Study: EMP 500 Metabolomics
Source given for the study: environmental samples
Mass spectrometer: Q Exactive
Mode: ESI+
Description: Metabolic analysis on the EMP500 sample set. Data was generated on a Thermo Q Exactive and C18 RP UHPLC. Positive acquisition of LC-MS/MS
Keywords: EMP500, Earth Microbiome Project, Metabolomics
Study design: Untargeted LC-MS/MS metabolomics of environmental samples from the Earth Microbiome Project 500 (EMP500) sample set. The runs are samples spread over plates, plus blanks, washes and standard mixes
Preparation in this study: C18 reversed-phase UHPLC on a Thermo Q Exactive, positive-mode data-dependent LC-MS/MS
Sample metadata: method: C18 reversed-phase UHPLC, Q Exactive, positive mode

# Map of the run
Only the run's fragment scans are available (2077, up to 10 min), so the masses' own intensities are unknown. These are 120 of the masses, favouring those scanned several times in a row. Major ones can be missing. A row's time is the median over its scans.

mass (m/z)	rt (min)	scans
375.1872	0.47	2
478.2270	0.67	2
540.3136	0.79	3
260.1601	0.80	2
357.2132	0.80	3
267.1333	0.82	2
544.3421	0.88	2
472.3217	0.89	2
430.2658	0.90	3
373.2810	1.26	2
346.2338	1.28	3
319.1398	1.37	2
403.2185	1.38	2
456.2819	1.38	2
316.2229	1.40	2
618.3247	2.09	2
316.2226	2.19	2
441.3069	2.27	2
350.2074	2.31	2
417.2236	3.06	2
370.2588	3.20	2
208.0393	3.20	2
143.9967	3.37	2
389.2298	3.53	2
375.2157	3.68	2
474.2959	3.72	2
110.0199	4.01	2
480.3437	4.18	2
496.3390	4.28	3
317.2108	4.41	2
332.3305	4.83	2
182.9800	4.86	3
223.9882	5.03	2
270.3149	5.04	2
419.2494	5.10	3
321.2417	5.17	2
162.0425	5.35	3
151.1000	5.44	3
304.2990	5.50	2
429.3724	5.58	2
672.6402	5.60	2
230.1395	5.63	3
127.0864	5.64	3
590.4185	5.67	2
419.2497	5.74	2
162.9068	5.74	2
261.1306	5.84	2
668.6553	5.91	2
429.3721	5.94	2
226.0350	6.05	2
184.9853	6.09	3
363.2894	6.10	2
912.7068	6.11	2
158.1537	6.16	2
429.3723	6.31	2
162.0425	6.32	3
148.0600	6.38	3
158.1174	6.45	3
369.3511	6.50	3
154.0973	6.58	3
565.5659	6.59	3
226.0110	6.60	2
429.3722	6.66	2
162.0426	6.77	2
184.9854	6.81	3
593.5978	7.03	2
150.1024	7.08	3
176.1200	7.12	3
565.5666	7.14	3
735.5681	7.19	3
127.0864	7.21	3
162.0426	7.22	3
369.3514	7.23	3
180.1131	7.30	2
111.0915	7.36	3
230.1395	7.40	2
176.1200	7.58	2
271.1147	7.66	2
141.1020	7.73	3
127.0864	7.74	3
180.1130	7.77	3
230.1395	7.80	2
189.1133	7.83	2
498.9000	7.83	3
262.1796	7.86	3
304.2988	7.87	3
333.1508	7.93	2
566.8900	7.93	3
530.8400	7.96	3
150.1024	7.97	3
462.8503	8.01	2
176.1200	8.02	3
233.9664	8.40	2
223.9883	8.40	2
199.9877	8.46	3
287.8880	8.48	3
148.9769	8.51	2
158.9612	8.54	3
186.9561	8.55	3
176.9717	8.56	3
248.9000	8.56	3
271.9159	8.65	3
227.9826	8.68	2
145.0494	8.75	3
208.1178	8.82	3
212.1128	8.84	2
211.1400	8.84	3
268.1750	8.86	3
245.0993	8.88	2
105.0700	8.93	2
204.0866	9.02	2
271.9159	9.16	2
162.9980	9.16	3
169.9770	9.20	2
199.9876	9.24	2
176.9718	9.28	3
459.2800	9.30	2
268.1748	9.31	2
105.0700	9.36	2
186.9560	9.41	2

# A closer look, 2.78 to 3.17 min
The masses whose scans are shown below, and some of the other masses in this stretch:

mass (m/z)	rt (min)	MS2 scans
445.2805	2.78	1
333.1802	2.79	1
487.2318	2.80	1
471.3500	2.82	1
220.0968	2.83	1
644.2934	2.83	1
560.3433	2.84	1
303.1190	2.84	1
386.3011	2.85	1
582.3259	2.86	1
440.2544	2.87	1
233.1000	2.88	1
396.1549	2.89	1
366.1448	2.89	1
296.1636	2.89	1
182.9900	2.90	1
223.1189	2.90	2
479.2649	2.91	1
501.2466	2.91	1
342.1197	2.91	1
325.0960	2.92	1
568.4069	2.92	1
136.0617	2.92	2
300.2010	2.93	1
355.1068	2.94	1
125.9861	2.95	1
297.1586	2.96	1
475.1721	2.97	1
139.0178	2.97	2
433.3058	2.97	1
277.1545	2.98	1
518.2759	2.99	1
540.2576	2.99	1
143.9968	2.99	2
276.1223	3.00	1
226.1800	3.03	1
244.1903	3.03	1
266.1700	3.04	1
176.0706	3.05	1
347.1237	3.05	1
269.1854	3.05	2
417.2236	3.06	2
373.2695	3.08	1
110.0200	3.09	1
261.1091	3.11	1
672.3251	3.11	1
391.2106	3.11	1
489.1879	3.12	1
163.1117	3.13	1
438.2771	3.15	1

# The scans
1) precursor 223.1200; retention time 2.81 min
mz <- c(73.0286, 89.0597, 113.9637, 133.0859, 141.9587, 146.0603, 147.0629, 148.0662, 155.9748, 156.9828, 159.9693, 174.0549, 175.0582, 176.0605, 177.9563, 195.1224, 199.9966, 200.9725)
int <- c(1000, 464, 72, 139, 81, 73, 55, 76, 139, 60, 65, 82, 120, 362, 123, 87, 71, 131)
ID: By mass alone: 89.0597 C4H9O2+, 73.0286 C3H5O2+. Often a marker: 89.0597 (polyethylene glycol unit); isomers are possible. No formula scored well. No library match.

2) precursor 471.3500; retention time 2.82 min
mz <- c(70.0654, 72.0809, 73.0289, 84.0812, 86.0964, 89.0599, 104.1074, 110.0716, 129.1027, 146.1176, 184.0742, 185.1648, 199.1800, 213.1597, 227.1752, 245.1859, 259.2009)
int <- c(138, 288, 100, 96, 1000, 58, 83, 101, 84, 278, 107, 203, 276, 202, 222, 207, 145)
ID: By mass alone: 146.1176 C7H16NO2+, 129.1027 C6H13N2O+, 104.1074 C5H14NO+, 89.0599 C4H9O2+, 86.0964 C5H12N+, 84.0812 C5H10N+, 73.0289 C3H5O2+, 72.0809 C4H10N+, 70.0654 C4H8N+. No formula scored well. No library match.

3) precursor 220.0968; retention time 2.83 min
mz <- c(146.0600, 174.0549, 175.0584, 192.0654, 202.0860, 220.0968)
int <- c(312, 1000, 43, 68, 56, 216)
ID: Ion formula C12H14NO3+; adduct and structure open. Confidence 1.00.
Peak assignments: 146.0600 = C9H8NO+ loss of C3H6O2; 174.0549 = C10H8NO2+ loss of C2H6O; 192.0654 = C10H10NO3+ loss of C2H4; 202.0860 = C12H12NO2+ loss of H2O; 220.0968 = precursor

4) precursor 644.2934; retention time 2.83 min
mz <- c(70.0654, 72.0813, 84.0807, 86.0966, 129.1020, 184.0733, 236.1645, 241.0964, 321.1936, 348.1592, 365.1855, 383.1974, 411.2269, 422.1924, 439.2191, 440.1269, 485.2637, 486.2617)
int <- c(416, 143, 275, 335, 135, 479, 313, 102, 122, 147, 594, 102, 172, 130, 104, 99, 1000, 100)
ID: By mass alone: 86.0966 C5H12N+, 84.0807 C5H10N+, 72.0813 C4H10N+, 70.0654 C4H8N+. Often a marker: 84.0807 (lysine or pipecolate immonium), 70.0654 (proline immonium); isomers are possible. Formula candidates: C34H43N3NaO8+ 0.30. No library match.

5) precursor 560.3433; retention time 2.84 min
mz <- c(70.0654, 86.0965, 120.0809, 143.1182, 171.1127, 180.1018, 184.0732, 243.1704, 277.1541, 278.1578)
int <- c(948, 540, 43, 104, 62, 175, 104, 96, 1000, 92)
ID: Best ion formula, uncertain: C29H46N5O6+. Confidence 0.53.
Peak assignments: 70.0654 = C4H8N+; 86.0965 = C5H12N+; 120.0809 = C8H10N+; 143.1182 = C7H15N2O+; 171.1127 = C8H15N2O2+; 180.1018 = C10H14NO2+; 243.1704 = C12H23N2O3+; 277.1541 = C15H21N2O3+

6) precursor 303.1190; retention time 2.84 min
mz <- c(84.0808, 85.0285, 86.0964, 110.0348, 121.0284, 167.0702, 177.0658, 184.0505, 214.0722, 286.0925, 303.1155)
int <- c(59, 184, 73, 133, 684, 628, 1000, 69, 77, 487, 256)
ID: Ion formula C13H15N6O3+; adduct and structure open. Confidence 0.91.
Peak assignments: 84.0808 = C5H10N+; 85.0285 = C4H5O2+; 110.0348 = C4H4N3O+ loss of C9H11N3O2; 121.0284 = C7H5O2+ loss of C6H10N6O; 167.0702 = C9H11O3+ loss of C4H4N6; 177.0658 = C9H9N2O2+ loss of C4H6N4O; 184.0505 = C10H6N3O+ loss of C3H9N3O2; 214.0722 = C10H8N5O+ loss of C3H7NO2; 286.0925 = C13H12N5O3+ loss of NH3

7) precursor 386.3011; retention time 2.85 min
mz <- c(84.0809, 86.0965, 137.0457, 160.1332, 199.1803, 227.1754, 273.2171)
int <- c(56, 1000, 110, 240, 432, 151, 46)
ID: Likely formula C20H39N3O4 ([M+H]+, ion C20H40N3O4+). Confidence 0.96.
Peak assignments: 84.0809 = C5H10N+; 86.0965 = C5H12N+; 160.1332 = C8H18NO2+; 199.1803 = C11H23N2O+ loss of C9H17NO3; 227.1754 = C12H23N2O2+ loss of C8H17NO2; 273.2171 = C14H29N2O3+ loss of C6H11NO

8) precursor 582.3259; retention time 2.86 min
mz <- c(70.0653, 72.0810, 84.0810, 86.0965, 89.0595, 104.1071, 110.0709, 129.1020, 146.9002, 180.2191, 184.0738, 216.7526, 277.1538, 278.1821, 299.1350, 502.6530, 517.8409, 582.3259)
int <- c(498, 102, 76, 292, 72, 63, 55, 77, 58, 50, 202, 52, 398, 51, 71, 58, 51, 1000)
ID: By mass alone: 129.1020 C6H13N2O+, 110.0709 C5H8N3+, 104.1071 C5H14NO+, 89.0595 C4H9O2+, 86.0965 C5H12N+, 84.0810 C5H10N+, 72.0810 C4H10N+, 70.0653 C4H8N+. Often a marker: 84.0810 (lysine or pipecolate immonium), 70.0653 (proline immonium); isomers are possible. No formula scored well. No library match.

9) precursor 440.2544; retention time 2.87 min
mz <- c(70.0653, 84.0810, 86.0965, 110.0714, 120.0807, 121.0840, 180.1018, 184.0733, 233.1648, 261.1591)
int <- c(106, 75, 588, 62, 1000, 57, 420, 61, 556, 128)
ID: Tentatively COC(=O)C(Cc1ccccc1)NC(=O)C(CC(C)C)NC(=O)C(N)Cc1ccccc1 or a related isomer (C25H33N3O4, [M+H]+). Confidence 0.52.
Structure candidates for C25H33N3O4 [M+H]+, most likely first: COC(=O)C(Cc1ccccc1)NC(=O)C(CC(C)C)NC(=O)C(N)Cc1ccccc1 (0.24); COC(=O)C(Cc1ccccc1)NC(=O)C(Cc1ccccc1)NC(=O)C(N)CC(C)C (in silico) (0.06); something else (0.70)
Peak assignments: 70.0653 = C4H8N+; 84.0810 = C5H10N+; 86.0965 = C5H12N+; 110.0714 = C5H8N3+; 120.0807 = C8H10N+; 180.1018 = C10H14NO2+; 233.1648 = C14H21N2O+; 261.1591 = C15H21N2O2+ loss of C10H13NO2

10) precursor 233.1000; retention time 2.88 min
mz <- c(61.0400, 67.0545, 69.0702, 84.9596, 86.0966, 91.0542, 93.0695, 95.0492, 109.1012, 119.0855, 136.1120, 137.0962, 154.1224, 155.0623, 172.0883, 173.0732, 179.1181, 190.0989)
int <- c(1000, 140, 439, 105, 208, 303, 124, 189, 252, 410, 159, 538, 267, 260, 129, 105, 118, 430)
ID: By mass alone: 119.0855 C9H11+, 109.1012 C8H13+, 95.0492 C6H7O+, 93.0695 C7H9+, 91.0542 C7H7+, 86.0966 C5H12N+, 69.0702 C5H9+, 67.0545 C5H7+. Often a marker: 91.0542 (benzyl or tropylium), 86.0966 (leucine or isoleucine immonium); isomers are possible. No formula scored well. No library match.

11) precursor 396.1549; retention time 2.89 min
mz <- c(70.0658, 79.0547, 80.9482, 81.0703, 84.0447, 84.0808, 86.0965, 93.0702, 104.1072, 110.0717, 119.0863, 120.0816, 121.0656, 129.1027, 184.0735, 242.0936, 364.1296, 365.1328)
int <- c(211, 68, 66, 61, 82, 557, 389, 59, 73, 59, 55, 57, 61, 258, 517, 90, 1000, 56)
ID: Losses from the precursor: CH4O to 364.1296. Formula candidates: C21H22N3O5+ 0.71. The first would be C21H21N3O5 as [M+H]+. Assuming C21H22N3O5+: assigned ions: 364.1296 C20H18N3O4+, 129.1027 C6H13N2O+, 121.0656 C8H9O+, 120.0816 C8H10N+, 119.0863 C9H11+, 110.0717 C5H8N3+, 104.1072 C5H14NO+, 93.0702 C7H9+, 86.0965 C5H12N+, 84.0808 C5H10N+, 84.0447 C4H6NO+, 81.0703 C6H9+, 79.0547 C6H7+, 70.0658 C4H8N+. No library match.

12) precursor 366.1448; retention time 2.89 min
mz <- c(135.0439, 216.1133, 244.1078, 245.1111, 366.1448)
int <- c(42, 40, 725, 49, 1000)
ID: Tentatively Leucettamine A, Cn1c(Cc2ccc3c(c2)OCO3)c(Cc2ccc3c(c2)OCO3)[nH]c1=N (C20H19N3O4, [M+H]+). Confidence 0.68. Class: Benzodioxoles.
Structure candidates for C20H19N3O4 [M+H]+, most likely first: Leucettamine A, Cn1c(Cc2ccc3c(c2)OCO3)c(Cc2ccc3c(c2)OCO3)[nH]c1=N (0.68); something else (0.32)
Peak assignments: 135.0439 = C8H7O2+; 216.1133 = C12H14N3O+ loss of C8H6O3; 244.1078 = C13H14N3O2+ loss of C7H6O2; 366.1448 = precursor

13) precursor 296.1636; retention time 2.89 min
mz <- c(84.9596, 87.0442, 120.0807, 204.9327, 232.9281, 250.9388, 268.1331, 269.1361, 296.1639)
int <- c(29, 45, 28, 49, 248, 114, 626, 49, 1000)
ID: Likely formula C19H21NO2 ([M+H]+, ion C19H22NO2+). Confidence 0.70.
Peak assignments: 87.0442 = C4H7O2+; 120.0807 = C8H10N+ loss of C11H12O2; 268.1331 = C17H18NO2+ loss of C2H4; 296.1639 = precursor

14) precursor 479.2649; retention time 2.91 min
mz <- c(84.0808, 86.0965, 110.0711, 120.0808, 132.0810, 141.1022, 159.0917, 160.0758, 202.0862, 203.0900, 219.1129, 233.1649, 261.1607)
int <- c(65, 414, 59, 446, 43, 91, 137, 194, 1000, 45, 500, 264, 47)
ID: Likely formula C27H34N4O4 ([M+H]+, ion C27H35N4O4+). Confidence 0.98.
Structure candidates for C27H34N4O4 [M+H]+, most likely first: COC(=O)C(Cc1c[nH]c2ccccc12)NC(=O)C(CC(C)C)NC(=O)C(N)Cc1ccccc1 (in silico) (0.04); COC(=O)C(Cc1c[nH]c2ccccc12)NC(=O)C(Cc1ccccc1)NC(=O)C(N)CC(C)C (in silico) (0.03); CCC(C)C(NC(=O)C(N)Cc1ccccc1)C(=O)NC(Cc1c[nH]c2ccccc12)C(=O)OC (in silico) (0.03); something else (0.90)
Peak assignments: 84.0808 = C5H10N+; 86.0965 = C5H12N+; 110.0711 = C5H8N3+; 120.0808 = C8H10N+; 132.0810 = C9H10N+; 141.1022 = C7H13N2O+; 159.0917 = C10H11N2+; 160.0758 = C10H10NO+; 202.0862 = C12H12NO2+; 219.1129 = C12H15N2O2+; 233.1649 = C14H21N2O+; 261.1607 = C15H21N2O2+

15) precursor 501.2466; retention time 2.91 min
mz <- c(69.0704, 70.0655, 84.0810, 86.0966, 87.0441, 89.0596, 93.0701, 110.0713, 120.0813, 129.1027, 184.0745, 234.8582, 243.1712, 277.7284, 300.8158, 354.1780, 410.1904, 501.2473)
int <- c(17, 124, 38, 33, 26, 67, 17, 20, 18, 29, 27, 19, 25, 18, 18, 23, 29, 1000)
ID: Elutes with scan 14, and together they fit one molecule, C27H34N4O4, as [M+H]+ there and [M+Na]+ here. So this ion is probably C27H34N4NaO4+.
Peak assignments: 69.0704 = C5H9+; 70.0655 = C4H8N+; 84.0810 = C5H10N+; 86.0966 = C5H12N+; 87.0441 = C4H7O2+; 93.0701 = C7H9+; 110.0713 = C5H8N3+; 120.0813 = C8H10N+; 129.1027 = C6H13N2O+; 354.1780 = C18H25N3NaO3+ loss of C9H9NO; 501.2473 = precursor

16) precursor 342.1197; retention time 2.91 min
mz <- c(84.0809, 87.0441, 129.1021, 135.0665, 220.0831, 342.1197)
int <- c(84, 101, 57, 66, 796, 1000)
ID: Likely formula C16H15N5O4 ([M+H]+, ion C16H16N5O4+). Confidence 0.87.
Structure candidates for C16H15N5O4 [M+H]+, most likely first: clathridine A, CN1C(=O)N=C(Nc2nc(Cc3ccc4c(c3)OCO4)cn2C)C1=O (0.38); CNC1=NC(=Nc2nc(Cc3ccc4c(c3)OCO4)cn2C)C(=O)O1 (0.20); something else (0.42)
Peak assignments: 84.0809 = C5H10N+; 87.0441 = C4H7O2+; 135.0665 = C6H7N4+; 220.0831 = C9H10N5O2+ loss of C7H6O2; 342.1197 = precursor

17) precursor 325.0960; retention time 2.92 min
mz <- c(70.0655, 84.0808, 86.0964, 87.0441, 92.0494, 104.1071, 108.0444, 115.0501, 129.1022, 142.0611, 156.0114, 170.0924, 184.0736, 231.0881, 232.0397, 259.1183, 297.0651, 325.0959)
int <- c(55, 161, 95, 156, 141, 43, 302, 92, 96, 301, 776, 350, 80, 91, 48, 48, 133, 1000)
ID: Ion formula C13H17N4O4S+; adduct and structure open. Confidence 1.00. Class: Benzene and substituted derivatives.
Peak assignments: 70.0655 = C4H8N+; 84.0808 = C5H10N+; 86.0964 = C5H12N+; 87.0441 = C4H7O2+; 92.0494 = C6H6N+; 108.0444 = C6H6NO+; 115.0501 = C4H7N2O2+; 129.1022 = C6H13N2O+ loss of C7H4N2O3S; 142.0611 = C5H8N3O2+ loss of C8H9NO2S; 156.0114 = C6H6NO2S+ loss of C7H11N3O2; 170.0924 = C7H12N3O2+ loss of C6H5NO2S; 231.0881 = C11H11N4O2+ loss of C2H6O2S; 259.1183 = C13H15N4O2+ loss of H2O2S; 297.0651 = C11H13N4O4S+ loss of C2H4; 325.0959 = precursor

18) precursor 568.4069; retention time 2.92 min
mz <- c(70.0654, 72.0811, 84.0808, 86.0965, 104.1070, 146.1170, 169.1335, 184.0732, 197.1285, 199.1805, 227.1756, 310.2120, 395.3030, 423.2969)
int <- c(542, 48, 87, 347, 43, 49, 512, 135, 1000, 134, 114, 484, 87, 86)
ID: By mass alone: 169.1335 C9H17N2O+, 86.0965 C5H12N+, 84.0808 C5H10N+, 70.0654 C4H8N+. Often a marker: 70.0654 (proline immonium); isomers are possible. Formula candidates: C29H54N5O6+ 0.17. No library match.

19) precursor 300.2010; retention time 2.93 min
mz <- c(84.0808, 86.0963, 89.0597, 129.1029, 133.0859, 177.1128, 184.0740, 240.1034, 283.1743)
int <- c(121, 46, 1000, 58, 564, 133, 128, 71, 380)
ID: [M+NH4]+ of C12H26O7: Hexaethylene glycol, OCCOCCOCCOCCOCCOCCO. Confidence 0.91. Class: Organooxygen compounds.
Structure candidates for C12H26O7 [M+NH4]+, most likely first: Hexaethylene glycol, OCCOCCOCCOCCOCCOCCO (0.91); something else (0.09)
Peak assignments: 89.0597 = C4H9O2+ (*CCOCCO); 133.0859 = C6H13O3+ (*CCOCCOCCO); 283.1743 = C12H27O7+ loss of NH3

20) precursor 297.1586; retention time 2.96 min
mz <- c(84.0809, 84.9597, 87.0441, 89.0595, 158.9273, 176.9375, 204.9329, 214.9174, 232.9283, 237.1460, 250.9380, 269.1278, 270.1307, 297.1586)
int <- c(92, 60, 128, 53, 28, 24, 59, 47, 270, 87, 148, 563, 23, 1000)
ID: Best ion formula, uncertain: C18H21N2O2+. Confidence 0.57.
Peak assignments: 84.0809 = C5H10N+; 87.0441 = C4H7O2+; 269.1278 = C16H17N2O2+ loss of C2H4; 297.1586 = precursor

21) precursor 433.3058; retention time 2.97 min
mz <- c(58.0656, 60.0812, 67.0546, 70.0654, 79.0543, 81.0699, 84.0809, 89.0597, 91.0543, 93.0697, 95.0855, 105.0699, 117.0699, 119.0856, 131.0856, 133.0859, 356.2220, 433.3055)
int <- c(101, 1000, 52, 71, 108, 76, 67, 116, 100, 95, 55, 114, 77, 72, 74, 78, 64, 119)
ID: Best ion formula, uncertain: C25H41N2O4+. Confidence 0.84.
Peak assignments: 58.0656 = C3H8N+; 60.0812 = C3H10N+; 67.0546 = C5H7+; 70.0654 = C4H8N+; 79.0543 = C6H7+; 81.0699 = C6H9+; 84.0809 = C5H10N+; 91.0543 = C7H7+; 93.0697 = C7H9+; 95.0855 = C7H11+; 105.0699 = C8H9+; 117.0699 = C9H9+; 119.0856 = C9H11+; 131.0856 = C10H11+; 356.2220 = C22H30NO3+; 433.3055 = precursor

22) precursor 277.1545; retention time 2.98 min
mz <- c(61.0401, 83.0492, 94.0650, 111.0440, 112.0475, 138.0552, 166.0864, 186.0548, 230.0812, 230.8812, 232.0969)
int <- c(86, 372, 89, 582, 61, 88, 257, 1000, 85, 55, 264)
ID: Losses from the precursor: C2H7N to 232.0969. By mass alone: 138.0552 C7H8NO2+, 111.0440 C6H7O2+, 94.0650 C6H8N+, 83.0492 C5H7O+. Formula candidates: C15H21N2O3+ 0.16. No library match.

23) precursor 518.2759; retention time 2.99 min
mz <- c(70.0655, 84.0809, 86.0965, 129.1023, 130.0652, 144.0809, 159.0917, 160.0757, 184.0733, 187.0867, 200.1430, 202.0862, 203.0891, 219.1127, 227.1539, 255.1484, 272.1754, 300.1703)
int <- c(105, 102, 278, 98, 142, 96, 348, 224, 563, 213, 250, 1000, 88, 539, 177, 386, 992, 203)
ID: By mass alone: 159.0917 C10H11N2+, 144.0809 C10H10N+, 130.0652 C9H8N+, 129.1023 C6H13N2O+, 86.0965 C5H12N+, 84.0809 C5H10N+, 70.0655 C4H8N+. Often a marker: 159.0917 (tryptophan immonium); isomers are possible. No formula scored well. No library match.

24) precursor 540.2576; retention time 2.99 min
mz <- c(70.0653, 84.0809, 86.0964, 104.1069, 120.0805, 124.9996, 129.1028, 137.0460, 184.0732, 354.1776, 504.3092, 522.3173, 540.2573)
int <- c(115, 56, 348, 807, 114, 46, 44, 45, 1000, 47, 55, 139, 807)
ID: By mass alone: 120.0805 C8H10N+, 104.1069 C5H14NO+, 86.0964 C5H12N+, 84.0809 C5H10N+, 70.0653 C4H8N+. Often a marker: 104.1069 (choline); isomers are possible. No formula scored well. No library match.

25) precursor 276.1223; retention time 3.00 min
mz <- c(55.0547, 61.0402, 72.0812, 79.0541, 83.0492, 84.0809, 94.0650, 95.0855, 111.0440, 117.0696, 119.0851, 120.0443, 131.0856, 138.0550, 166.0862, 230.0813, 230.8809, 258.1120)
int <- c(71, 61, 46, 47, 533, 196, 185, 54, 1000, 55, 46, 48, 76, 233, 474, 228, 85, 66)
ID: Likely formula C15H17NO4 ([M+H]+, ion C15H18NO4+). Confidence 0.98. Class: Benzene and substituted derivatives.
Structure candidates for C15H17NO4 [M+H]+, most likely first: ethyl 4-[[5-(hydroxymethyl)furan-2-yl]methylamino]benzoate, CCOC(=O)c1ccc(NCc2ccc(CO)o2)cc1 (0.31); ethyl 3-[[5-(hydroxymethyl)furan-2-yl]methylamino]benzoate, CCOC(=O)c1cccc(NCc2ccc(CO)o2)c1 (0.05); something else (0.64)
Peak assignments: 55.0547 = C4H7+; 72.0812 = C4H10N+; 79.0541 = C6H7+ loss of C9H11NO4; 83.0492 = C5H7O+ loss of C10H11NO3; 84.0809 = C5H10N+ loss of C10H8O4; 94.0650 = C6H8N+ loss of C9H10O4; 95.0855 = C7H11+ loss of C8H7NO4; 111.0440 = C6H7O2+ loss of C9H11NO2; 117.0696 = C9H9+ loss of C6H9NO4; 119.0851 = C9H11+ loss of C6H7NO4; 120.0443 = C7H6NO+ loss of C8H12O3; 131.0856 = C10H11+ loss of C5H7NO4; 138.0550 = C7H8NO2+ loss of C8H10O2; 166.0862 = C9H12NO2+ loss of C6H6O2; 230.0813 = C13H12NO3+ loss of C2H6O; 258.1120 = C15H16NO3+ loss of H2O

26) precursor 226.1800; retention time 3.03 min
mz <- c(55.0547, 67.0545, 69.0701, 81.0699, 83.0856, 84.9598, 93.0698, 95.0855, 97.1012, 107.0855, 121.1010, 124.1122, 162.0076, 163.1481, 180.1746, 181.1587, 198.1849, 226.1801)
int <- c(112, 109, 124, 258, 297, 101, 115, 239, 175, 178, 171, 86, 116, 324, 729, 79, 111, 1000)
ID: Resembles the [M+H-H2O]+ spectrum of FA 13:1;O2 (m/z 227.1642); the precursor differs by +HN -O. Ion formula C13H24NO2+. Reads as O replaced by NH (such as acid to amide). Treat the relationship as a lead only.
Peak assignments: 55.0547 = C4H7+ loss of C9H17NO2; 67.0545 = C5H7+ loss of C8H17NO2; 69.0701 = C5H9+ loss of C8H15NO2; 81.0699 = C6H9+ loss of C7H15NO2; 83.0856 = C6H11+ loss of C7H13NO2; 93.0698 = C7H9+ loss of C6H15NO2; 95.0855 = C7H11+ loss of C6H13NO2; 97.1012 = C7H13+ loss of C6H11NO2; 107.0855 = C8H11+ loss of C5H13NO2; 121.1010 = C9H13+ loss of C4H11NO2; 124.1122 = C8H14N+ loss of C5H10O2; 163.1481 = C12H19+ loss of CH5NO2; 180.1746 = C12H22N+ loss of CH2O2; 181.1587 = C12H21O+ loss of CH3NO; 226.1801 = precursor

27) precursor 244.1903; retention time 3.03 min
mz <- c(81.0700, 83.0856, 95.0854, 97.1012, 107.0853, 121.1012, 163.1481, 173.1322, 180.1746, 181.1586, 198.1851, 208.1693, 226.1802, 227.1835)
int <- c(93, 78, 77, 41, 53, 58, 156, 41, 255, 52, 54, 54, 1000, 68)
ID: Likely formula C13H25NO3 ([M+H]+, ion C13H26NO3+). Confidence 0.98. Class: Fatty Acyls.
Structure candidates for C13H25NO3 [M+H]+, most likely first: 13-amino-13-oxotridecanoic acid, NC(=O)CCCCCCCCCCCC(=O)O (in silico) (0.21); something else (0.79)
Peak assignments: 81.0700 = C6H9+ loss of C7H17NO3; 83.0856 = C6H11+ loss of C7H15NO3; 95.0854 = C7H11+ loss of C6H15NO3; 97.1012 = C7H13+ loss of C6H13NO3; 107.0853 = C8H11+; 121.1012 = C9H13+; 163.1481 = C12H19+; 173.1322 = C13H17+; 180.1746 = C12H22N+ loss of CH2O2 + H2O; 181.1586 = C12H21O+ loss of CH5NO2; 198.1851 = C12H24NO+ loss of CH2O2; 208.1693 = C13H22NO+ loss of 2 H2O; 226.1802 = C13H24NO2+ loss of H2O

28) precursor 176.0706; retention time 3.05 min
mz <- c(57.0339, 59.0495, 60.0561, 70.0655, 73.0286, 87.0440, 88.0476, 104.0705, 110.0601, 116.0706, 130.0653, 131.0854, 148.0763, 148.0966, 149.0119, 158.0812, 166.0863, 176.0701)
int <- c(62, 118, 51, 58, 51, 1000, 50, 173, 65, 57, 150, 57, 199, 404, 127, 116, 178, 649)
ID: Likely formula C10H9NO2 ([M+H]+, ion C10H10NO2+). Confidence 0.77.
Structure candidates for C10H9NO2 [M+H]+, most likely first: 1-phenylpyrrolidine-2,5-dione, O=C1CCC(=O)N1c1ccccc1 (0.10); something else (0.90)
Peak assignments: 57.0339 = C3H5O+ loss of C7H5NO; 73.0286 = C3H5O2+ loss of C7H5N; 87.0440 = C4H7O2+ loss of C6H3N; 110.0601 = C6H8NO+ loss of C4H2O; 130.0653 = C9H8N+ loss of CH2O2; 148.0763 = C9H10NO+ loss of CO; 176.0701 = precursor

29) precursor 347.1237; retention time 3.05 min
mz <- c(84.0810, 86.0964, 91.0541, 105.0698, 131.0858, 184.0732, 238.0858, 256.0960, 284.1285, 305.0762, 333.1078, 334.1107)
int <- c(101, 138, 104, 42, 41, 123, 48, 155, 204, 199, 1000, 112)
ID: Losses from the precursor: C3H6 to 305.0762. Formula candidates: C17H19N2O6+ 0.58. The first would be C17H18N2O6 as [M+H]+. Assuming C17H19N2O6+: fragments: 333.1078 C16H17N2O6+, 305.0762 C14H13N2O6+, 256.0960 C15H14NO3+, 238.0858 C15H12NO2+, 131.0858 C10H11+, 105.0698 C8H9+, 91.0541 C7H7+, 86.0964 C5H12N+, 84.0810 C5H10N+. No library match.

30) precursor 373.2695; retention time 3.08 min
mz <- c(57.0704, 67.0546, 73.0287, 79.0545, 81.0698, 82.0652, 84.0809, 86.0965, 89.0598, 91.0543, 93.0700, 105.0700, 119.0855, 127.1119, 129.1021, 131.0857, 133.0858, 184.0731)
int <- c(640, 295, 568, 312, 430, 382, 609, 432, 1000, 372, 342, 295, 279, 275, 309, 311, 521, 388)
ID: Formula candidates: C19H37N2O5+ 0.73. The first would be C19H36N2O5 as [M+H]+. Assuming C19H37N2O5+: fragment formulas: 131.0857 C10H11+, 129.1021 C6H13N2O+, 127.1119 C8H15O+, 119.0855 C9H11+, 105.0700 C8H9+, 93.0700 C7H9+, 91.0543 C7H7+, 86.0965 C5H12N+, 84.0809 C5H10N+, 82.0652 C5H8N+, 81.0698 C6H9+, 79.0545 C6H7+, 73.0287 C3H5O2+, 67.0546 C5H7+, 57.0704 C4H9+. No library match.

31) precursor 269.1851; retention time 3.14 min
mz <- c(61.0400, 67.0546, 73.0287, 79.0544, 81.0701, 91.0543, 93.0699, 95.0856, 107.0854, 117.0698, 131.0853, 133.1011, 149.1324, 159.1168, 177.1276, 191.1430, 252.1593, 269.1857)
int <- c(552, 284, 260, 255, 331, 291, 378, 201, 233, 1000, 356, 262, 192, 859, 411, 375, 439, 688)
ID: Best ion formula, uncertain: C14H25N2O3+. Confidence 0.69.
Peak assignments: 67.0546 = C5H7+; 73.0287 = C3H5O2+ loss of C11H20N2O; 79.0544 = C6H7+ loss of C8H18N2O3; 81.0701 = C6H9+ loss of C8H16N2O3; 91.0543 = C7H7+ loss of C7H18N2O3; 93.0699 = C7H9+ loss of C7H16N2O3; 95.0856 = C7H11+ loss of C7H14N2O3; 107.0854 = C8H11+ loss of C6H14N2O3; 117.0698 = C9H9+; 131.0853 = C10H11+; 133.1011 = C10H13+ loss of C4H12N2O3; 149.1324 = C11H17+ loss of C3H8N2O3; 159.1168 = C12H15+; 177.1276 = C12H17O+ loss of C2H8N2O2; 191.1430 = C13H19O+ loss of CH6N2O2; 252.1593 = C14H22NO3+ loss of NH3; 269.1857 = precursor

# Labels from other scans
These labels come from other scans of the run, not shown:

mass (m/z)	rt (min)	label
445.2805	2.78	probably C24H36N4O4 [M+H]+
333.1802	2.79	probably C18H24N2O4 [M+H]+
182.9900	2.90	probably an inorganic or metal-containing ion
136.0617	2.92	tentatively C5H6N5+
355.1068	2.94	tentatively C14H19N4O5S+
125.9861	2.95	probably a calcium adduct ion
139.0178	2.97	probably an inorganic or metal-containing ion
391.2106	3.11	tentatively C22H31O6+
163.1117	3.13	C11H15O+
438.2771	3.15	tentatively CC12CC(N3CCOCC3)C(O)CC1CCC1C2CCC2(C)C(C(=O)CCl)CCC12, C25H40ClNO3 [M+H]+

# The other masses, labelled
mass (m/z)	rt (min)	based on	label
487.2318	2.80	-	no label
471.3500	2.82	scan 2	no label
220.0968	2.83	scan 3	C12H14NO3+
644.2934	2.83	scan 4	no label
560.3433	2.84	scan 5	tentatively C29H46N5O6+
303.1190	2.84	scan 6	C13H15N6O3+
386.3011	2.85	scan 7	probably C20H39N3O4 [M+H]+
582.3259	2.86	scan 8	no label
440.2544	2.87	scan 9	tentatively COC(=O)C(Cc1ccccc1)NC(=O)C(CC(C)C)NC(=O)C(N)Cc1ccccc1 or an isomer, C25H33N3O4 [M+H]+
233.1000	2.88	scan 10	no label
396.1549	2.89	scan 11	no label
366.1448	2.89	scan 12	tentatively Leucettamine A, C20H19N3O4 [M+H]+
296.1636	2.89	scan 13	probably C19H21NO2 [M+H]+
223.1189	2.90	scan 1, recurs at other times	no label (perhaps background, or a peak's tail)
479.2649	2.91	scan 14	probably C27H34N4O4 [M+H]+
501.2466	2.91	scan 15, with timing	probably [M+Na]+ of the molecule that gives 479.2649 (C27H34N4O4)
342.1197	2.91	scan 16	probably C16H15N5O4 [M+H]+
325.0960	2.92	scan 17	C13H17N4O4S+
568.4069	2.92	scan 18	no label
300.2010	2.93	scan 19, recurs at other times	Hexaethylene glycol, C12H26O7 [M+NH4]+, usually a lab contaminant (perhaps background, or a peak's tail)
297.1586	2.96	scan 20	tentatively C18H21N2O2+
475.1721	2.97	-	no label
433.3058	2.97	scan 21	tentatively C25H41N2O4+
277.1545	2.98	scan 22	no label
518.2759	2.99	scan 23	no label
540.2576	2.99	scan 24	no label
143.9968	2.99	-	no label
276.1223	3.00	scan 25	probably C15H17NO4 [M+H]+
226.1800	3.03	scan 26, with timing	probably [M+H-H2O]+ of the molecule that gives 244.1903 (C13H25NO3)
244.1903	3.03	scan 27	probably C13H25NO3 [M+H]+
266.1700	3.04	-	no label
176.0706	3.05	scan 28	probably C10H9NO2 [M+H]+
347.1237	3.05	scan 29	no label
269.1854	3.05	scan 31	tentatively C14H25N2O3+
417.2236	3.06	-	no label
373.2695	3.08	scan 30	no label
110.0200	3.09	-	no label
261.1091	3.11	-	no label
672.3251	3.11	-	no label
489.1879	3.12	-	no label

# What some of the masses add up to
- At 2.91 min, 2 masses probably come from one molecule, C27H34N4O4: 479.2649 [M+H]+ and 501.2466 [M+Na]+.
- At 3.03 min, 2 masses probably come from one molecule, C13H25NO3: 244.1903 [M+H]+ and 226.1800 [M+H-H2O]+.